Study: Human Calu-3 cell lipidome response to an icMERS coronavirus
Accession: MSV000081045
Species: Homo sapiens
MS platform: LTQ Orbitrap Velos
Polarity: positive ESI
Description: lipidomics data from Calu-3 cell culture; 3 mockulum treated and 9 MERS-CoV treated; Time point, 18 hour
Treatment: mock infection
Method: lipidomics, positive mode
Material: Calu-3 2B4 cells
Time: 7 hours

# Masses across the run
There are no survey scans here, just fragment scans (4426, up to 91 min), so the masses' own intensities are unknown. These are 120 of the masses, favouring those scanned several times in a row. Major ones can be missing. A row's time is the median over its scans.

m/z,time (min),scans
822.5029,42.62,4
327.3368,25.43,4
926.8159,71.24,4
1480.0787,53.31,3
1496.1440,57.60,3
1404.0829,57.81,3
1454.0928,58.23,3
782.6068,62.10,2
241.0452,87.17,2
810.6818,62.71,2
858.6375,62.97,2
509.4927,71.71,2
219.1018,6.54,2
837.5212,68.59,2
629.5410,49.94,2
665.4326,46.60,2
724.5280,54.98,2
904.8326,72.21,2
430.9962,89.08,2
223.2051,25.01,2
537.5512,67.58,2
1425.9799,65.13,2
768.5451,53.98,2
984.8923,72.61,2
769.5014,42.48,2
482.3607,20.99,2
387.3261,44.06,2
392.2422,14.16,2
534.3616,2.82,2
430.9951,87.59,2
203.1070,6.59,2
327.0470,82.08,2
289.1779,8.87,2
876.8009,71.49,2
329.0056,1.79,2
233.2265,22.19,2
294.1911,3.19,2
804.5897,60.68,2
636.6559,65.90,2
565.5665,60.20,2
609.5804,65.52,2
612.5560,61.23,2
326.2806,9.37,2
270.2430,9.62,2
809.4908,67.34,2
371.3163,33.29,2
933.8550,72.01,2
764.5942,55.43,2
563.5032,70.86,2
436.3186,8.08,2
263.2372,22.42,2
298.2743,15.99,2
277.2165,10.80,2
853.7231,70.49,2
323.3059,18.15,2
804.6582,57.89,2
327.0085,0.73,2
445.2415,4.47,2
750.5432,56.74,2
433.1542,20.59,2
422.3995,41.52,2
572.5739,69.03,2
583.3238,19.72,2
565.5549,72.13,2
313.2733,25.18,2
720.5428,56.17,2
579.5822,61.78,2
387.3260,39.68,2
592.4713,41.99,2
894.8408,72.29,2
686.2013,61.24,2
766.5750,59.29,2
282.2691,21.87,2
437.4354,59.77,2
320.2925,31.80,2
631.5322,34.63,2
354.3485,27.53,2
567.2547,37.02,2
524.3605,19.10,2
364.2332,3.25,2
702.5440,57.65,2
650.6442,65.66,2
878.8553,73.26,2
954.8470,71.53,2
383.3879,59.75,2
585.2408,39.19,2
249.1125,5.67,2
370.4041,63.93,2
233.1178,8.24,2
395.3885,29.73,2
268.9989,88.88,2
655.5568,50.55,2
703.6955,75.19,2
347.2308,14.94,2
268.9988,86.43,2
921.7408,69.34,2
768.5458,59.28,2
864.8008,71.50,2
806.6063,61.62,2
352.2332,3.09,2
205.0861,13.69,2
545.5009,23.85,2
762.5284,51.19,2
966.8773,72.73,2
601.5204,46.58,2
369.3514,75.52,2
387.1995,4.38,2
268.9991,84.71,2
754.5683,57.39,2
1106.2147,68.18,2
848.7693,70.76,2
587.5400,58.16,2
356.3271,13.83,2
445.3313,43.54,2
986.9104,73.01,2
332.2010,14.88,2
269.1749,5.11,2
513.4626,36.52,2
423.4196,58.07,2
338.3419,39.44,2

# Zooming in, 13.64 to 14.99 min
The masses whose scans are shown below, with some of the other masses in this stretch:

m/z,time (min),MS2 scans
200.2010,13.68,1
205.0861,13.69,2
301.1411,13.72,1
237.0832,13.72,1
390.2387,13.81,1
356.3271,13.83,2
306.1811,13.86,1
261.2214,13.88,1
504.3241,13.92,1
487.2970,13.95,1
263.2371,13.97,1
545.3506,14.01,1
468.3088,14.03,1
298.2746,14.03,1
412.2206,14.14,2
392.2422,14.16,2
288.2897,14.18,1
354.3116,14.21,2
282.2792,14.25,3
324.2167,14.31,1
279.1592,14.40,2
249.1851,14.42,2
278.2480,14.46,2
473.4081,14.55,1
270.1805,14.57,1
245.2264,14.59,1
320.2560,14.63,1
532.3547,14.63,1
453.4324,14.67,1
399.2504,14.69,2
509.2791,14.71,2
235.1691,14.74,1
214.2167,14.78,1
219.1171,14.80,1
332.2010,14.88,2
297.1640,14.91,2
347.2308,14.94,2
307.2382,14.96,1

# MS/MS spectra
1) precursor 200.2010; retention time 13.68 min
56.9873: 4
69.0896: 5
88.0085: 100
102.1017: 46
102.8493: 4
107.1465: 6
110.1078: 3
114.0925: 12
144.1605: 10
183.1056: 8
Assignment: Tentative composition C12H26NO+. Some main peaks are unassigned, so the spectrum may be mixed.

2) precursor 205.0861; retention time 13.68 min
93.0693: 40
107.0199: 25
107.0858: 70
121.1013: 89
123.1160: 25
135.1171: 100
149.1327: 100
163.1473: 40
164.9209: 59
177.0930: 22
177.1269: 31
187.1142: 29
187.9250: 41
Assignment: Composition C12H13O3+; not identified further. This scan alone may not settle the call.

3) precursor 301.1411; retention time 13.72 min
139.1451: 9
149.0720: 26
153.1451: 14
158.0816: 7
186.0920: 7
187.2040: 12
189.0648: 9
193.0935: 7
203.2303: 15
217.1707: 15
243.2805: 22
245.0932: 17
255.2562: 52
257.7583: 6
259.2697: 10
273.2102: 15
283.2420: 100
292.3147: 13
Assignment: Tentative composition C16H22NaO4+. This scan alone may not settle the call.

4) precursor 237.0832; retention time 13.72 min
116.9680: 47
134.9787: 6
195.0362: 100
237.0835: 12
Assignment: Likely inorganic or metal-containing ion. (p = 0.93)

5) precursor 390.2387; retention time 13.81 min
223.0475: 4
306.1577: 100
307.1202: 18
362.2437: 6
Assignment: Candidate ion formulas, none certain: C21H32N3O4+, score 0.28. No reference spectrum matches.

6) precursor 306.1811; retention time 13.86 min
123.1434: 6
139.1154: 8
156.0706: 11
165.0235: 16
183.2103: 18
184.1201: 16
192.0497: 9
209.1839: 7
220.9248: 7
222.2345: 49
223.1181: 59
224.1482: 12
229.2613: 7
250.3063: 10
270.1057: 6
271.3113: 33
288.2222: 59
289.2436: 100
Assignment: Tentative composition C16H24N3O3+. This scan alone may not settle the call.

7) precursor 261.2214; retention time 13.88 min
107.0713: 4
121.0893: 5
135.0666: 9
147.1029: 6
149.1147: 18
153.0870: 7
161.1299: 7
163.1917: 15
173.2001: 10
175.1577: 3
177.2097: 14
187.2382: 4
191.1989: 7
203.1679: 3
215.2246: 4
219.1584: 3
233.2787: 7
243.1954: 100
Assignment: Composition C18H29O+; not identified further. This scan alone may not settle the call. Some main peaks are unassigned, so the spectrum may be mixed.

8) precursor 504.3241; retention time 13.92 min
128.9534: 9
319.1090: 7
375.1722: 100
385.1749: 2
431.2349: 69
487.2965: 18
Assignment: Tentative composition C29H47NO4P+. (p = 0.59).
Ranked candidates for C29H43O4P [M+NH4]+: 0.47 CC(C)(C)c1cc2c(c(C(C)(C)C)c1)OP(=O)(O)Oc1c(cc(C(C)(C)C)cc1C(C)(C)C)C2 | 0.53 something else
Assigned peaks: 487.2965: C29H44O4P+ | 431.2349: C25H36O4P+ | 375.1722: C21H28O4P+ | 319.1090: C17H20O4P+

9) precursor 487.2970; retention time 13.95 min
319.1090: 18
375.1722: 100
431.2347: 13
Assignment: [M+H]+ of C29H43O4P; best candidate, uncertain: CC(C)(C)c1cc2c(c(C(C)(C)C)c1)OP(=O)(O)Oc1c(cc(C(C)(C)C)cc1C(C)(C)C)C2. (p = 0.52).
Ranked candidates for C29H43O4P [M+H]+: 0.52 CC(C)(C)c1cc2c(c(C(C)(C)C)c1)OP(=O)(O)Oc1c(cc(C(C)(C)C)cc1C(C)(C)C)C2 | 0.04 CC(C)(C)c1ccc2c(C(C)(C)C)c1Cc1c(C(C)(C)C)ccc(c1C(C)(C)C)OP(=O)(O)O2 | 0.04 COP1(=O)Oc2c(cc(C(C)(C)C)cc2C(C)(C)C)-c2cc(C(C)(C)C)cc(C(C)(C)C)c2O1 | 0.04 CC(C)(C)c1cc2c(c(C(C)(C)C)c1)Cc1c(cc(C(C)(C)C)cc1C(C)(C)C)OP(=O)(O)O2 | 0.36 something else
Assigned peaks: 431.2347: C25H36O4P+ | 375.1722: C21H28O4P+ | 319.1090: C17H20O4P+

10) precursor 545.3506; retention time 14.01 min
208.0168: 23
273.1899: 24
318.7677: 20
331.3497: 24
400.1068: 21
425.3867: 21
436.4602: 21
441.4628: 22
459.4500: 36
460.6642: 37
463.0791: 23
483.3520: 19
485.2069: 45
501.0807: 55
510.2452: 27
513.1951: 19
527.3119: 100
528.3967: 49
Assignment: Tentative composition C31H50N2O4P+. This ion alone may not settle the call. Some main peaks are unassigned, so the spectrum may be mixed.

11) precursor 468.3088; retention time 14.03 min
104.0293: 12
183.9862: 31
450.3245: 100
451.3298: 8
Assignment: Tentative composition C22H47NO7P+. Some main peaks are unassigned, so the spectrum may be mixed.

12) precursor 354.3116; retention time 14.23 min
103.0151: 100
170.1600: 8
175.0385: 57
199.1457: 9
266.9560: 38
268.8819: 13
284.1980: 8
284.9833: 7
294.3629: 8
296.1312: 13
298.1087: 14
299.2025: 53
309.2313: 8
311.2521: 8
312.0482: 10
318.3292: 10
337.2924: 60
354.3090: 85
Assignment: Likely siloxane background ion. This scan alone may not settle the call. (p = 0.93)

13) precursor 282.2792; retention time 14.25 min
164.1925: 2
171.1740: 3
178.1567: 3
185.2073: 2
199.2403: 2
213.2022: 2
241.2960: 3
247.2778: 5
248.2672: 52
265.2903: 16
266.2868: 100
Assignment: Tentative composition C18H36NO+. This scan alone may not settle the call.

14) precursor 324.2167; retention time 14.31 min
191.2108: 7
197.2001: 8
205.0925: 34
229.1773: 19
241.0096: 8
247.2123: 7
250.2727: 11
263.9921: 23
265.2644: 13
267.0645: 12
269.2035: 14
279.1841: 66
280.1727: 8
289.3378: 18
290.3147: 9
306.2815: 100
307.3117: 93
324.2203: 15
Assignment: Tentative composition C18H30NO4+. Some main peaks are unassigned, so the spectrum may be mixed.

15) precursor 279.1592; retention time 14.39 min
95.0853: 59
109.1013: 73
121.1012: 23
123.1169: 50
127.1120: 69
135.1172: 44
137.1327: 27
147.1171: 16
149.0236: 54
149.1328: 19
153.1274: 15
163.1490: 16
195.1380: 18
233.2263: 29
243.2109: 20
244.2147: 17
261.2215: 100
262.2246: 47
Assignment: Ion C16H23O4+, likely [M+H]+ of C16H22O4; structure open. (p = 0.97).
Ranked candidates for C16H22O4 [M+H]+: 0.08 Dibutyl phthalate, CCCCOC(=O)c1ccccc1C(=O)OCCCC | 0.04 Diisobutyl phthalate, CC(C)COC(=O)c1ccccc1C(=O)OCC(C)C | 0.88 something else
Assigned peaks: 195.1380: C12H19O2+ | 163.1490: C12H19+ | 153.1274: C10H17O+ | 149.1328: C11H17+ | 149.0236: C8H5O3+ | 147.1171: C11H15+ | 137.1327: C10H17+ | 135.1172: C10H15+ | 127.1120: C8H15O+ | 123.1169: C9H15+ | 121.1012: C9H13+ | 109.1013: C8H13+ | 95.0853: C7H11+

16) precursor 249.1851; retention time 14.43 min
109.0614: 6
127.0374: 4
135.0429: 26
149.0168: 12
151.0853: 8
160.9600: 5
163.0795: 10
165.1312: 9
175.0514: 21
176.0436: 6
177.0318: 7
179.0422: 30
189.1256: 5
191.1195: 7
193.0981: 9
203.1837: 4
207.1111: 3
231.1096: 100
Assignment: Composition C16H25O2+; not identified further. This scan alone may not settle the call. Some main peaks are unassigned, so the spectrum may be mixed.

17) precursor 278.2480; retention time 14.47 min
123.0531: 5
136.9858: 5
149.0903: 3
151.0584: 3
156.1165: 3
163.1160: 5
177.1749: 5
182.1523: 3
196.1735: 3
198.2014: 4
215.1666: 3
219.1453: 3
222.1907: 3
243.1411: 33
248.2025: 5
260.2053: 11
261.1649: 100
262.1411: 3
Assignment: Composition C18H32NO+; not identified further. This scan alone may not settle the call. Some main peaks are unassigned, so the spectrum may be mixed.

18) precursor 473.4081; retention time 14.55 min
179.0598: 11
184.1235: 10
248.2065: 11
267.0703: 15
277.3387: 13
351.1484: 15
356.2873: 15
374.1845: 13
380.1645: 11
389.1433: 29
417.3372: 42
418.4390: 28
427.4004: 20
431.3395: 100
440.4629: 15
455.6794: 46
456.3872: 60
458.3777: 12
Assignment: Tentative composition C28H54N2NaO2+. This ion alone may not settle the call. Some main peaks are unassigned, so the spectrum may be mixed.

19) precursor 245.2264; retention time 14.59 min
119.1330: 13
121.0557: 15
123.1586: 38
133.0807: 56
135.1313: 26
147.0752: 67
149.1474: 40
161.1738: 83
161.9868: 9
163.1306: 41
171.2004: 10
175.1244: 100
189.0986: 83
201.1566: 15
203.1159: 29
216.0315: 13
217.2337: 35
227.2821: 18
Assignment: Composition C18H29+; not identified further. This scan alone may not settle the call. Some main peaks are unassigned, so the spectrum may be mixed.

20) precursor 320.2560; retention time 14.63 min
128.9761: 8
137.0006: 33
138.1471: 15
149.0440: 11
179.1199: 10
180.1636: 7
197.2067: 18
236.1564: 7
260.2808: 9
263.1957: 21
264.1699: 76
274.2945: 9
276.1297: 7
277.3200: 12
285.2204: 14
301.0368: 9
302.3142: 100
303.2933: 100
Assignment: Composition C18H35NNaO2+; not identified further. This ion alone may not settle the call.

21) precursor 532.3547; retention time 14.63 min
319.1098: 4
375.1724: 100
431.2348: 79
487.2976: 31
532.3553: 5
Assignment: Neutral losses: C2H7N to 487.2976. Candidate ion formulas, none certain: C31H51NO4P+, score 0.29. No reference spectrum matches.

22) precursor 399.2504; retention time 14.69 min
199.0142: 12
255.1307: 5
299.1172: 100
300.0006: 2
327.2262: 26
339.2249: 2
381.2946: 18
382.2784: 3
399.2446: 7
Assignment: Tentative composition C18H40O7P+. This scan alone may not settle the call. Some main peaks are unassigned, so the spectrum may be mixed.

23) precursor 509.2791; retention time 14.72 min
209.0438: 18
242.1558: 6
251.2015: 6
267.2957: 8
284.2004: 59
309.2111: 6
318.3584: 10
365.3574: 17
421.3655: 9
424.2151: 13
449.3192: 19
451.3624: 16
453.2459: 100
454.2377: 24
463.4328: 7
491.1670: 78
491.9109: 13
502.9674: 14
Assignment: Composition C29H43NaO4P+; not identified further. This ion alone may not settle the call.

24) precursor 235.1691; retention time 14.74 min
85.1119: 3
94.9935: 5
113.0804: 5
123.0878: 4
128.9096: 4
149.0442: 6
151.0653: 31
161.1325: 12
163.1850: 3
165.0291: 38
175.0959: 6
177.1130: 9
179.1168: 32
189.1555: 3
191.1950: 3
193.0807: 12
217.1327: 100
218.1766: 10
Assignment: Composition C15H23O2+; not identified further. This scan alone may not settle the call. Some main peaks are unassigned, so the spectrum may be mixed.

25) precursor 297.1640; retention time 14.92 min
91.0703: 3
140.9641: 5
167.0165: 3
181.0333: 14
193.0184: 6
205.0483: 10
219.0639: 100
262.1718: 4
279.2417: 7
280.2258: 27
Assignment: Composition C23H21+; not identified further. This scan alone may not settle the call. Some main peaks are unassigned, so the spectrum may be mixed.

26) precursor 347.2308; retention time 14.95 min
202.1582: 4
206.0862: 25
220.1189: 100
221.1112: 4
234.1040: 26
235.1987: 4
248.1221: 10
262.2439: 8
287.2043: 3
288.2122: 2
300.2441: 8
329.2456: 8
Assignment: Tentative composition C18H32N2NaO3+. This ion alone may not settle the call. (p = 0.75)

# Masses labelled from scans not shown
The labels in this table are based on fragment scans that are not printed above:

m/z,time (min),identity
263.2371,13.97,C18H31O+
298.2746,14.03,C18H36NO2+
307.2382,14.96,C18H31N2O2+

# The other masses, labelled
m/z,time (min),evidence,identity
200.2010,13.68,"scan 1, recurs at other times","tentatively C12H26NO+ (the spectrum may be mixed) (perhaps background, or a peak's tail)"
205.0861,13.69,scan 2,probably C12H13O3+
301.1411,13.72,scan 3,tentatively C16H22NaO4+
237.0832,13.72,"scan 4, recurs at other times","probably an inorganic or metal-containing ion (perhaps background, or a peak's tail)"
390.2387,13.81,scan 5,unknown
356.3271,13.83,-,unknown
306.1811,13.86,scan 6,tentatively C16H24N3O3+
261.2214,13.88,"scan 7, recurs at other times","probably C18H29O+ (the spectrum may be mixed) (perhaps background, or a peak's tail)"
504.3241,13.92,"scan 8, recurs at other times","tentatively C29H47NO4P+ (perhaps background, or a peak's tail)"
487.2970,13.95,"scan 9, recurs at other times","tentatively CC(C)(C)c1cc2c(c(C(C)(C)C)c1)OP(=O)(O)Oc1c(cc(C(C)(C)C)cc1C(C)(C)C)C2, C29H43O4P [M+H]+, usually a lab contaminant (perhaps background, or a peak's tail)"
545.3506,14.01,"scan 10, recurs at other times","tentatively C31H50N2O4P+ (the spectrum may be mixed) (perhaps background, or a peak's tail)"
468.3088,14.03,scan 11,tentatively C22H47NO7P+ (the spectrum may be mixed)
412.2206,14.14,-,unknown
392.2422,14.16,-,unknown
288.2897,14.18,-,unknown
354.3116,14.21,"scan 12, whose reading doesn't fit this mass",unknown
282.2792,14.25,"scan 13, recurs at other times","tentatively C18H36NO+ (perhaps background, or a peak's tail)"
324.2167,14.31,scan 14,tentatively C18H30NO4+ (the spectrum may be mixed)
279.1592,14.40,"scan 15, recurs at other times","probably C16H22O4 [M+H]+ (perhaps background, or a peak's tail)"
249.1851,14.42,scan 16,probably C16H25O2+ (the spectrum may be mixed)
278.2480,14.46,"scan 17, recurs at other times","probably C18H32NO+ (the spectrum may be mixed) (perhaps background, or a peak's tail)"
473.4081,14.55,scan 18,tentatively C28H54N2NaO2+ (the spectrum may be mixed)
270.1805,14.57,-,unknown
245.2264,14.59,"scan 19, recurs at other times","probably C18H29+ (the spectrum may be mixed) (perhaps background, or a peak's tail)"
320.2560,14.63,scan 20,probably C18H35NNaO2+
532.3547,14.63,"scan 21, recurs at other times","unknown (perhaps background, or a peak's tail)"
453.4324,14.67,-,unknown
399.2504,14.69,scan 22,tentatively C18H40O7P+ (the spectrum may be mixed)
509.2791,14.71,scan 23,probably C29H43NaO4P+
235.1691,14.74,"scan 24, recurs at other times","probably C15H23O2+ (the spectrum may be mixed) (perhaps background, or a peak's tail)"
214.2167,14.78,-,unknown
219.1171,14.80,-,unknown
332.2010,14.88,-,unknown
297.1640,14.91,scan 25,probably C23H21+ (the spectrum may be mixed)
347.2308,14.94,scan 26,tentatively C18H32N2NaO3+